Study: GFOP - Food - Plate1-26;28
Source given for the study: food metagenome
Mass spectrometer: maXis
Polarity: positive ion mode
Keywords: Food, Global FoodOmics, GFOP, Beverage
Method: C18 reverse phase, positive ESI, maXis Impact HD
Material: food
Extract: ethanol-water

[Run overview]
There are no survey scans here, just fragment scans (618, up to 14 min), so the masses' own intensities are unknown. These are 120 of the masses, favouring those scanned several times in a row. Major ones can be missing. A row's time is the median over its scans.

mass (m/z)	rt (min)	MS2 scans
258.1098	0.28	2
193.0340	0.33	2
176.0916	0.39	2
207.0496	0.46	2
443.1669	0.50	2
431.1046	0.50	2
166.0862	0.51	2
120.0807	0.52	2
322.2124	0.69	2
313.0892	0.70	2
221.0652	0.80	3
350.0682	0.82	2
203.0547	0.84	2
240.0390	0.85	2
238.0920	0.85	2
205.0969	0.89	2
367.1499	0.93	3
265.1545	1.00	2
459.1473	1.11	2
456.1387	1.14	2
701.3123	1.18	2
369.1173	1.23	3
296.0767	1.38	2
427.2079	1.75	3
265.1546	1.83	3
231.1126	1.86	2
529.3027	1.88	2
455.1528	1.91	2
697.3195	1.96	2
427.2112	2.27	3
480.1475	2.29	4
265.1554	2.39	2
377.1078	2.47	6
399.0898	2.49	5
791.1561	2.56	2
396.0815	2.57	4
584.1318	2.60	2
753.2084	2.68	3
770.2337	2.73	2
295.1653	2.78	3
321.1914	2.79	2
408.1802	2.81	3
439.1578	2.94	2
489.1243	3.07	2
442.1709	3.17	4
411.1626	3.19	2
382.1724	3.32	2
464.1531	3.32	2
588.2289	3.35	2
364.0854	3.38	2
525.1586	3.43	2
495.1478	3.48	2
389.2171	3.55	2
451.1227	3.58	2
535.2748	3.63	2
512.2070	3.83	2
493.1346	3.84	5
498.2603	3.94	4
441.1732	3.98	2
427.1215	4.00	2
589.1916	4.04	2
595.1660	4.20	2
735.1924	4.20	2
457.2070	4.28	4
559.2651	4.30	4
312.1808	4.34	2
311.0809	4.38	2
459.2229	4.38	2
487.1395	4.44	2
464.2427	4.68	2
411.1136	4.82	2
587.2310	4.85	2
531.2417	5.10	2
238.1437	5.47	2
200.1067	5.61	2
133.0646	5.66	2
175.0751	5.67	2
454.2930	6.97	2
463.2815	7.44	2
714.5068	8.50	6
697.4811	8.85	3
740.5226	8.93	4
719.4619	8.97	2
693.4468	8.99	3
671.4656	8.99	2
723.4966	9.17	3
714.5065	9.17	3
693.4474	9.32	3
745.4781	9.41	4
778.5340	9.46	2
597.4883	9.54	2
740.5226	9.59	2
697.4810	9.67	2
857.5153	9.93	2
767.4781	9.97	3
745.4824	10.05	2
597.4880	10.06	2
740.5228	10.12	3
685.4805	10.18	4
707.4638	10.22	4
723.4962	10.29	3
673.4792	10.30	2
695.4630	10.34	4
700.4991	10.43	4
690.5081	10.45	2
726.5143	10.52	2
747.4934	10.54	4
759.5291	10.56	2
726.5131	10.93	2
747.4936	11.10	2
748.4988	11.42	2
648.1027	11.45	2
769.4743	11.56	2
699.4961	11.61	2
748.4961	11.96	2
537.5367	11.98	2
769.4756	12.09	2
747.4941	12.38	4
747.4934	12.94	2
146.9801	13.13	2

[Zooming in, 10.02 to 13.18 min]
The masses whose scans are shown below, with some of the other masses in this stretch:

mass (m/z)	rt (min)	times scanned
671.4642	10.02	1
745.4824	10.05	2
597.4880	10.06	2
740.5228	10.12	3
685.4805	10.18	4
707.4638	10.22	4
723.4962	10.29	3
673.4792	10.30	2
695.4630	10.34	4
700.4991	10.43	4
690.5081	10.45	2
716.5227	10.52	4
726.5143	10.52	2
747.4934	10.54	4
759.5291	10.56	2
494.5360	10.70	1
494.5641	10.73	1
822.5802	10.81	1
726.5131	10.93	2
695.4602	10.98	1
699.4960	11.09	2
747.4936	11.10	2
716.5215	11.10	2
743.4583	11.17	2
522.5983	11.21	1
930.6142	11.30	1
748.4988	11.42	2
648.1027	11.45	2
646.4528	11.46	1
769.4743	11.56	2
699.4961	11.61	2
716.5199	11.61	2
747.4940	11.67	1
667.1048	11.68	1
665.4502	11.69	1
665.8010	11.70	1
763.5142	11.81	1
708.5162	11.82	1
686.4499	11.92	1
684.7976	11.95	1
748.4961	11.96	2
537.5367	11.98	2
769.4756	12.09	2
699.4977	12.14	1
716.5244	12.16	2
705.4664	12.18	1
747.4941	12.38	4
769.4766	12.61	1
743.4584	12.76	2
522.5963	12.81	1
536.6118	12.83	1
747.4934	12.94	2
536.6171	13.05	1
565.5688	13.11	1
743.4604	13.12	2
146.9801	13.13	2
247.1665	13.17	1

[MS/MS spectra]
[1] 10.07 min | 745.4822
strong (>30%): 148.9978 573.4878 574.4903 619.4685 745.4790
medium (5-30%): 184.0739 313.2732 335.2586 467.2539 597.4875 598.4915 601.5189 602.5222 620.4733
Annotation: Likely formula C41H71O8P ([M+Na]+, ion C41H71NaO8P+).
Peaks:
  m/z 148.9978 C2H7NaO4P+
  m/z 313.2732 C19H37O3+
  m/z 335.2586 C21H35O3+
  m/z 573.4878 C37H65O4+
  m/z 598.4915 C37H67NaO4+•
  m/z 601.5189 C39H69O4+
  m/z 745.4790 C41H71NaO8P+ precursor

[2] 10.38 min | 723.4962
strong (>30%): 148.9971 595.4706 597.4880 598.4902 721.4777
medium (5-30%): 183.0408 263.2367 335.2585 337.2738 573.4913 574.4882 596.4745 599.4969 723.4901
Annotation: Ion formula probably C39H73NaO8P+. This ion alone may not settle the call.
Peaks:
  m/z 148.9971 C2H7NaO4P+
  m/z 263.2367 C18H31O+
  m/z 335.2585 C21H35O3+
  m/z 337.2738 C21H37O3+
  m/z 723.4901 C39H73NaO8P+ precursor

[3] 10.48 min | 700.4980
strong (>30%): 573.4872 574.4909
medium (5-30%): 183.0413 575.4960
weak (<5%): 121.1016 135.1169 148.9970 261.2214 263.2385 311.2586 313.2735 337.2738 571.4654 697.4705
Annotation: Tentatively CCC=CCC=CCC=CCCCCCCCC(=O)OC(COC(=O)CCCCCCCCCCCCCCC)COP(=O)(O)OCC or a related isomer (C39H71O8P, [M+H]+). The selected precursor is its M+1 isotope peak.

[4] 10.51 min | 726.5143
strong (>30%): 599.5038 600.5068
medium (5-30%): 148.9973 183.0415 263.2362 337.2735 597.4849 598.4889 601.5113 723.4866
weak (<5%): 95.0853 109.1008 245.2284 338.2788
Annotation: Tentatively CCC=CCC=CCC=CCCCCCC(=O)OC(COC(=O)CCCCCCCCCC=CCCCCCCCC)COP(=O)(O)OCC or a related isomer (C41H73O8P, [M+H]+). The selected precursor is its M+1 isotope peak.

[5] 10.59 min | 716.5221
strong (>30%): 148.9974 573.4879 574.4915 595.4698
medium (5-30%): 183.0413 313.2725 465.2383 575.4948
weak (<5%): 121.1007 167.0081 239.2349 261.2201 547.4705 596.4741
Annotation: Tentatively CCC=CCC=CCC=CCCCCCCCC(=O)OC(COC(=O)CCCCCCCCCCCCCCC)COP(=O)(O)OCC or a related isomer (C39H71O8P, [M+NH4]+).
Peaks:
  m/z 183.0413 C5H12O5P+
  m/z 261.2201 C18H29O+
  m/z 313.2725 C19H37O3+
  m/z 573.4879 C37H65O4+
  m/z 595.4698 C32H68O7P+

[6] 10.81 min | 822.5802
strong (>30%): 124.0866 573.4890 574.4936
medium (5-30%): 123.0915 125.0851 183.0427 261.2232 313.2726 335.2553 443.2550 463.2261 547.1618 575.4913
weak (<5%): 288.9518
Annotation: Small ions: 124.0866 C6H10N3+, 123.0915 C7H11N2+.

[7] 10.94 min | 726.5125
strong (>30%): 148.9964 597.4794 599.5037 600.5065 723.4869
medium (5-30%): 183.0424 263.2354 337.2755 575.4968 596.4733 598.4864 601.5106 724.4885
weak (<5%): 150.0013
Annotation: Ion formula probably C41H74O8P+. The selected precursor is its M+1 isotope peak.

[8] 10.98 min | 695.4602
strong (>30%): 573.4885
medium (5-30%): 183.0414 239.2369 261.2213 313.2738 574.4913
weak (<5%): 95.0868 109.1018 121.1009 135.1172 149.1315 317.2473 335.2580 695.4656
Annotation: Ion formula probably C37H69NaO8P+. A better scan would help confirm this.

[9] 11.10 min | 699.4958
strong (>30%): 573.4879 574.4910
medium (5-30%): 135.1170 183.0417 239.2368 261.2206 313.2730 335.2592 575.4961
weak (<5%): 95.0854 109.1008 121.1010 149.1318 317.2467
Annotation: Tentatively CCC=CCC=CCC=CCCCCCCCC(=O)OC(COC(=O)CCCCCCCCCCCCCCC)COP(=O)(O)OCC or a related isomer (C39H71O8P, [M+H]+). Class: Glycerophospholipids.
Peaks:
  m/z 95.0854 C7H11+
  m/z 109.1008 C8H13+
  m/z 121.1010 C9H13+
  m/z 135.1170 C10H15+
  m/z 183.0417 C5H12O5P+
  m/z 239.2368 C16H31O+
  m/z 261.2206 C18H29O+
  m/z 313.2730 C19H37O3+
  m/z 335.2592 C21H35O3+
  m/z 573.4879 C37H65O4+

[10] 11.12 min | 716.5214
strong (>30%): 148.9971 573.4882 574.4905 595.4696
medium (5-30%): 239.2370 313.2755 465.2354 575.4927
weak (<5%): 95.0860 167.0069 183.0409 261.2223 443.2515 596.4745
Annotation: Tentatively CCC=CCC=CCC=CCCCCCCCC(=O)OC(COC(=O)CCCCCCCCCCCCCCC)COP(=O)(O)OCC or a related isomer (C39H71O8P, [M+NH4]+).
Peaks:
  m/z 239.2370 C16H31O+
  m/z 573.4882 C37H65O4+
  m/z 595.4696 C32H68O7P+

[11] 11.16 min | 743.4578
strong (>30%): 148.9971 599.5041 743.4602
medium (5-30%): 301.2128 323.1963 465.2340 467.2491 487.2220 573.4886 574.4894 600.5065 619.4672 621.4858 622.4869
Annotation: Unknown.

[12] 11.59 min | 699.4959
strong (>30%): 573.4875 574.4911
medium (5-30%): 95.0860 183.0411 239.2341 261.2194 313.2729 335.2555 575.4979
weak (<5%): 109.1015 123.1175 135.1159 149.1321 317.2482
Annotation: Tentatively CCC=CCC=CCC=CCCCCCCCC(=O)OC(COC(=O)CCCCCCCCCCCCCCC)COP(=O)(O)OCC or a related isomer (C39H71O8P, [M+H]+).
Peaks:
  m/z 95.0860 C7H11+
  m/z 183.0411 C5H12O5P+
  m/z 313.2729 C19H37O3+
  m/z 573.4875 C37H65O4+

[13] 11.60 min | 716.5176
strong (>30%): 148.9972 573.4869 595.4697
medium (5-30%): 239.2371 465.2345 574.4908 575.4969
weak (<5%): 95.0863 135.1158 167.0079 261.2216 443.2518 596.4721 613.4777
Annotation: Tentatively CCC=CCC=CCC=CCCCCCCCC(=O)OC(COC(=O)CCCCCCCCCCCCCCC)COP(=O)(O)OCC or a related isomer (C39H71O8P, [M+NH4]+).
Peaks:
  m/z 95.0863 C7H11+
  m/z 239.2371 C16H31O+
  m/z 261.2216 C18H29O+
  m/z 573.4869 C37H65O4+
  m/z 595.4697 C32H68O7P+
  m/z 613.4777 C32H70O8P+

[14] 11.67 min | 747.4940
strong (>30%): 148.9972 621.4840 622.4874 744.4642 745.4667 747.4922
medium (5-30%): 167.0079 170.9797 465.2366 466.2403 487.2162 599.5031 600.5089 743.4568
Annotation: Ion formula C41H73NaO8P+; adduct and structure open. Class: Glycerophospholipids.
Peaks:
  m/z 148.9972 C2H7NaO4P+
  m/z 167.0079 C2H9NaO5P+
  m/z 465.2366 C23H39NaO6P+
  m/z 747.4922 C41H73NaO8P+ precursor

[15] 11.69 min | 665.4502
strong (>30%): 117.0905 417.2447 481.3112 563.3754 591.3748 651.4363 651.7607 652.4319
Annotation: Ion formula probably C42H64O4P+. The selected precursor is its M+2 isotope peak.

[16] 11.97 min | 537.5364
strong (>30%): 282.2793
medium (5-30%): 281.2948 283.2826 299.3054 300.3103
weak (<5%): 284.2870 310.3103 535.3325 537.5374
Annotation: Tentatively N-[2-(hexadecanoylamino)ethyl]hexadecanamide, CCCCCCCCCCCCCCCC(=O)NCCNC(=O)CCCCCCCCCCCCCCC or a related isomer (C34H68N2O2, [M+H]+). Class: Fatty Acyls.
Peaks:
  m/z 281.2948 C18H37N2+
  m/z 282.2793 C18H36NO+
  m/z 299.3054 C18H39N2O+
  m/z 537.5374 C34H69N2O2+ precursor

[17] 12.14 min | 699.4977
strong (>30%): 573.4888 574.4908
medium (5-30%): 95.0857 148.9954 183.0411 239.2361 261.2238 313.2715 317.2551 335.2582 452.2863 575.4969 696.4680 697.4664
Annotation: Ion formula probably C39H72O8P+. This ion alone may not settle the call.
Peaks:
  m/z 95.0857 C7H11+
  m/z 183.0411 C5H12O5P+
  m/z 239.2361 C16H31O+
  m/z 335.2582 C21H35O3+
  m/z 573.4888 C37H65O4+

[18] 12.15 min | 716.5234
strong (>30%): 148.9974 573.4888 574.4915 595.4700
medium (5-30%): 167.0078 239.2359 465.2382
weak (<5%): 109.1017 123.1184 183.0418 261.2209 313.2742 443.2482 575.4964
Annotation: Tentatively CCC=CCC=CCC=CCCCCCCCC(=O)OC(COC(=O)CCCCCCCCCCCCCCC)COP(=O)(O)OCC or a related isomer (C39H71O8P, [M+NH4]+).
Peaks:
  m/z 109.1017 C8H13+
  m/z 183.0418 C5H12O5P+
  m/z 239.2359 C16H31O+
  m/z 313.2742 C19H37O3+
  m/z 573.4888 C37H65O4+
  m/z 595.4700 C32H68O7P+

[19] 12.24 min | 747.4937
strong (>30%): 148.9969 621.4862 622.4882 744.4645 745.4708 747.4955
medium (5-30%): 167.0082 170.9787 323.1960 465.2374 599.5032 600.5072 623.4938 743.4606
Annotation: Ion formula C41H73NaO8P+; adduct and structure open. Class: Glycerophospholipids.
Peaks:
  m/z 148.9969 C2H7NaO4P+
  m/z 167.0082 C2H9NaO5P+
  m/z 599.5032 C39H67O4+
  m/z 747.4955 C41H73NaO8P+ precursor

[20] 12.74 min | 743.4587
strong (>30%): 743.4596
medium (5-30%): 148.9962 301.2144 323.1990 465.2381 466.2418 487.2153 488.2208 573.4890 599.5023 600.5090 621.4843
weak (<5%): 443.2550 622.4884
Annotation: Likely formula C41H69O8P ([M+Na]+, ion C41H69NaO8P+). A better scan would help confirm this.
Structure candidates for C41H69O8P [M+Na]+, most likely first:
  CCC=CCC=CCC=CCCCCCCCC(=O)OCC(COP(=O)(O)OCC)OC(=O)CCCCCCCC=CCC=CCC=CCC 0.42
  CCC=CCC=CCC=CCCCCCCCCCC(=O)OC(COC(=O)CCCCCC=CCC=CCC=CCC)COP(=O)(O)OCC 0.09
  none of these 0.49
Peaks:
  m/z 443.2550 C23H40O6P+
  m/z 573.4890 C37H65O4+
  m/z 621.4843 C39H66NaO4+
  m/z 743.4596 C41H69NaO8P+ precursor

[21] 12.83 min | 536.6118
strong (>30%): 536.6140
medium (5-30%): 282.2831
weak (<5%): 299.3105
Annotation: Ion formula probably C37H78N+. A better scan would help confirm this.

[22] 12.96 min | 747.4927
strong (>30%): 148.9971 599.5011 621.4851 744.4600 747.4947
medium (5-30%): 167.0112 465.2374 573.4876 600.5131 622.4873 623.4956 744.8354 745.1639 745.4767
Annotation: Likely formula C41H73O8P ([M+Na]+, ion C41H73NaO8P+). Class: Glycerophospholipids.
Structure candidates for C41H73O8P [M+Na]+, most likely first:
  CCC=CCC=CCC=CCCCCCCCC(=O)OC(COC(=O)CCCCCCCC=CCCCCCCCC)COP(=O)(O)OCC 0.24
  CCCC=CCC=CCCCCCCCC(=O)OCC(COP(=O)(O)OCC)OC(=O)CCCCCCCCCC=CCC=CCCCCC 0.07
  none of these 0.69
Peaks:
  m/z 148.9971 C2H7NaO4P+
  m/z 573.4876 C37H65O4+
  m/z 600.5131 C39H68O4+•
  m/z 747.4947 C41H73NaO8P+ precursor

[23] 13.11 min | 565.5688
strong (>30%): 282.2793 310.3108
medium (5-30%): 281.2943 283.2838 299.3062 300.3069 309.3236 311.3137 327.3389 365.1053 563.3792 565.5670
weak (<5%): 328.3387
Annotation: Tentatively N-[2-(hexadecanoylamino)ethyl]octadecanamide, CCCCCCCCCCCCCCCCCC(=O)NCCNC(=O)CCCCCCCCCCCCCCC or a related isomer (C36H72N2O2, [M+H]+). Class: Fatty Acyls.
Peaks:
  m/z 281.2943 C18H37N2+
  m/z 282.2793 C18H36NO+
  m/z 299.3062 C18H39N2O+
  m/z 310.3108 C20H40NO+
  m/z 565.5670 C36H73N2O2+ precursor

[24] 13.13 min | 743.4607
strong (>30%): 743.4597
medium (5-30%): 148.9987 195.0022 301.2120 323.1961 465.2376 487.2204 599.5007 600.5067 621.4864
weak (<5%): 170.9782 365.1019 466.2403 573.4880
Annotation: Ion formula C41H69NaO8P+; adduct and structure open. A better scan would help confirm this.

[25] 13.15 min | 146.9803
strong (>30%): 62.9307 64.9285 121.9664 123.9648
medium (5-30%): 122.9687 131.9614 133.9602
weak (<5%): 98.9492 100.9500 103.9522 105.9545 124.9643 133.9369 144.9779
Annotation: Likely inorganic or metal-containing ion.

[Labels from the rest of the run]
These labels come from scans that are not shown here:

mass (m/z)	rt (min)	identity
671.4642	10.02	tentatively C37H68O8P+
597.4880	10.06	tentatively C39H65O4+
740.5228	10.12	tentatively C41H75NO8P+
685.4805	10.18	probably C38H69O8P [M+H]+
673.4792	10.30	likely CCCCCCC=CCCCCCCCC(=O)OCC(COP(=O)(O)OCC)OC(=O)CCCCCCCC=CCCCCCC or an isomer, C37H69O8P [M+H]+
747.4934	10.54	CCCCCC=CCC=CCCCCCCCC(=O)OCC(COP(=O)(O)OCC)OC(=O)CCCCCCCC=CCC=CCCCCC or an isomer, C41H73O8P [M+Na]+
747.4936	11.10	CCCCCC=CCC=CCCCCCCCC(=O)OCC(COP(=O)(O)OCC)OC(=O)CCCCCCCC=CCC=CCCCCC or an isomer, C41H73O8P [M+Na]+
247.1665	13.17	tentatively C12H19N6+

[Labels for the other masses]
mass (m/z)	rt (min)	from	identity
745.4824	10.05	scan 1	probably C41H71O8P [M+Na]+
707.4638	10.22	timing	probably [M+Na]+ of the molecule that gives 685.4805 (C38H69O8P)
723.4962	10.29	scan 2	tentatively C39H73NaO8P+
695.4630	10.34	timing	probably [M+Na]+ of the molecule that gives 673.4792 (C37H69O8P)
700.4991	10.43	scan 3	perhaps an isotope peak of C39H72O8P+
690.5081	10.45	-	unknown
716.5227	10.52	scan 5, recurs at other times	tentatively CCC=CCC=CCC=CCCCCCCCC(=O)OC(COC(=O)CCCCCCCCCCCCCCC)COP(=O)(O)OCC or an isomer, C39H71O8P [M+NH4]+ (perhaps background, or a peak's tail)
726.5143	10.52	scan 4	perhaps an isotope peak of C41H74O8P+
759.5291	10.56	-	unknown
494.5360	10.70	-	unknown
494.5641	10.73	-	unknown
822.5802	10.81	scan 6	unknown
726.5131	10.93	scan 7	perhaps an isotope peak of C41H74O8P+
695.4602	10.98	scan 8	tentatively C37H69NaO8P+
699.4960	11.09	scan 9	tentatively CCC=CCC=CCC=CCCCCCCCC(=O)OC(COC(=O)CCCCCCCCCCCCCCC)COP(=O)(O)OCC or an isomer, C39H71O8P [M+H]+
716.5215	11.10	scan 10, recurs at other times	tentatively CCC=CCC=CCC=CCCCCCCCC(=O)OC(COC(=O)CCCCCCCCCCCCCCC)COP(=O)(O)OCC or an isomer, C39H71O8P [M+NH4]+ (perhaps background, or a peak's tail)
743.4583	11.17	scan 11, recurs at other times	unknown (perhaps background, or a peak's tail)
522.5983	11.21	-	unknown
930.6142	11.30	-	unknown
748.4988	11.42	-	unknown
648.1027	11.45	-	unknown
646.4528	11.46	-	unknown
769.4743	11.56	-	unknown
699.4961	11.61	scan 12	tentatively CCC=CCC=CCC=CCCCCCCCC(=O)OC(COC(=O)CCCCCCCCCCCCCCC)COP(=O)(O)OCC or an isomer, C39H71O8P [M+H]+
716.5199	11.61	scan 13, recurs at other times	tentatively CCC=CCC=CCC=CCCCCCCCC(=O)OC(COC(=O)CCCCCCCCCCCCCCC)COP(=O)(O)OCC or an isomer, C39H71O8P [M+NH4]+ (perhaps background, or a peak's tail)
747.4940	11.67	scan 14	C41H73NaO8P+
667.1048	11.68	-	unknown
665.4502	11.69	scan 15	perhaps an isotope peak of C42H64O4P+
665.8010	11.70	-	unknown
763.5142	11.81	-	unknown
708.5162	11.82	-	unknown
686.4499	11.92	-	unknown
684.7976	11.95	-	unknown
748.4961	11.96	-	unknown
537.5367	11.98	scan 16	tentatively N-[2-(hexadecanoylamino)ethyl]hexadecanamide or an isomer, C34H68N2O2 [M+H]+, usually a lab contaminant
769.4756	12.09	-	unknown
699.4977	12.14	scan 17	tentatively C39H72O8P+
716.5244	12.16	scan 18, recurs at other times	tentatively CCC=CCC=CCC=CCCCCCCCC(=O)OC(COC(=O)CCCCCCCCCCCCCCC)COP(=O)(O)OCC or an isomer, C39H71O8P [M+NH4]+ (perhaps background, or a peak's tail)
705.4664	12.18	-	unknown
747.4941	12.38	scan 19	C41H73NaO8P+
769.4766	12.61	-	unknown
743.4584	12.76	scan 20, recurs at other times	probably C41H69O8P [M+Na]+ (perhaps background, or a peak's tail)
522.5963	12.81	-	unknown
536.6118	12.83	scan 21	tentatively C37H78N+
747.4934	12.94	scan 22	probably C41H73O8P [M+Na]+
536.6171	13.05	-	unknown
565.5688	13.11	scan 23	tentatively N-[2-(hexadecanoylamino)ethyl]octadecanamide or an isomer, C36H72N2O2 [M+H]+, usually a lab contaminant
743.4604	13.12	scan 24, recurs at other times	probably C41H69NaO8P+ (perhaps background, or a peak's tail)
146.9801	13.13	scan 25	probably an inorganic or metal-containing ion

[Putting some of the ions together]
- At 10.18 min, 2 masses probably come from one molecule, C38H69O8P: 685.4805 [M+H]+ and 707.4638 [M+Na]+.
- At 10.30 min, 2 masses probably come from one molecule, likely CCCCCCC=CCCCCCCCC(=O)OCC(COP(=O)(O)OCC)OC(=O)CCCCCCCC=CCCCCCC or an isomer (C37H69O8P): 673.4792 [M+H]+ and 695.4630 [M+Na]+.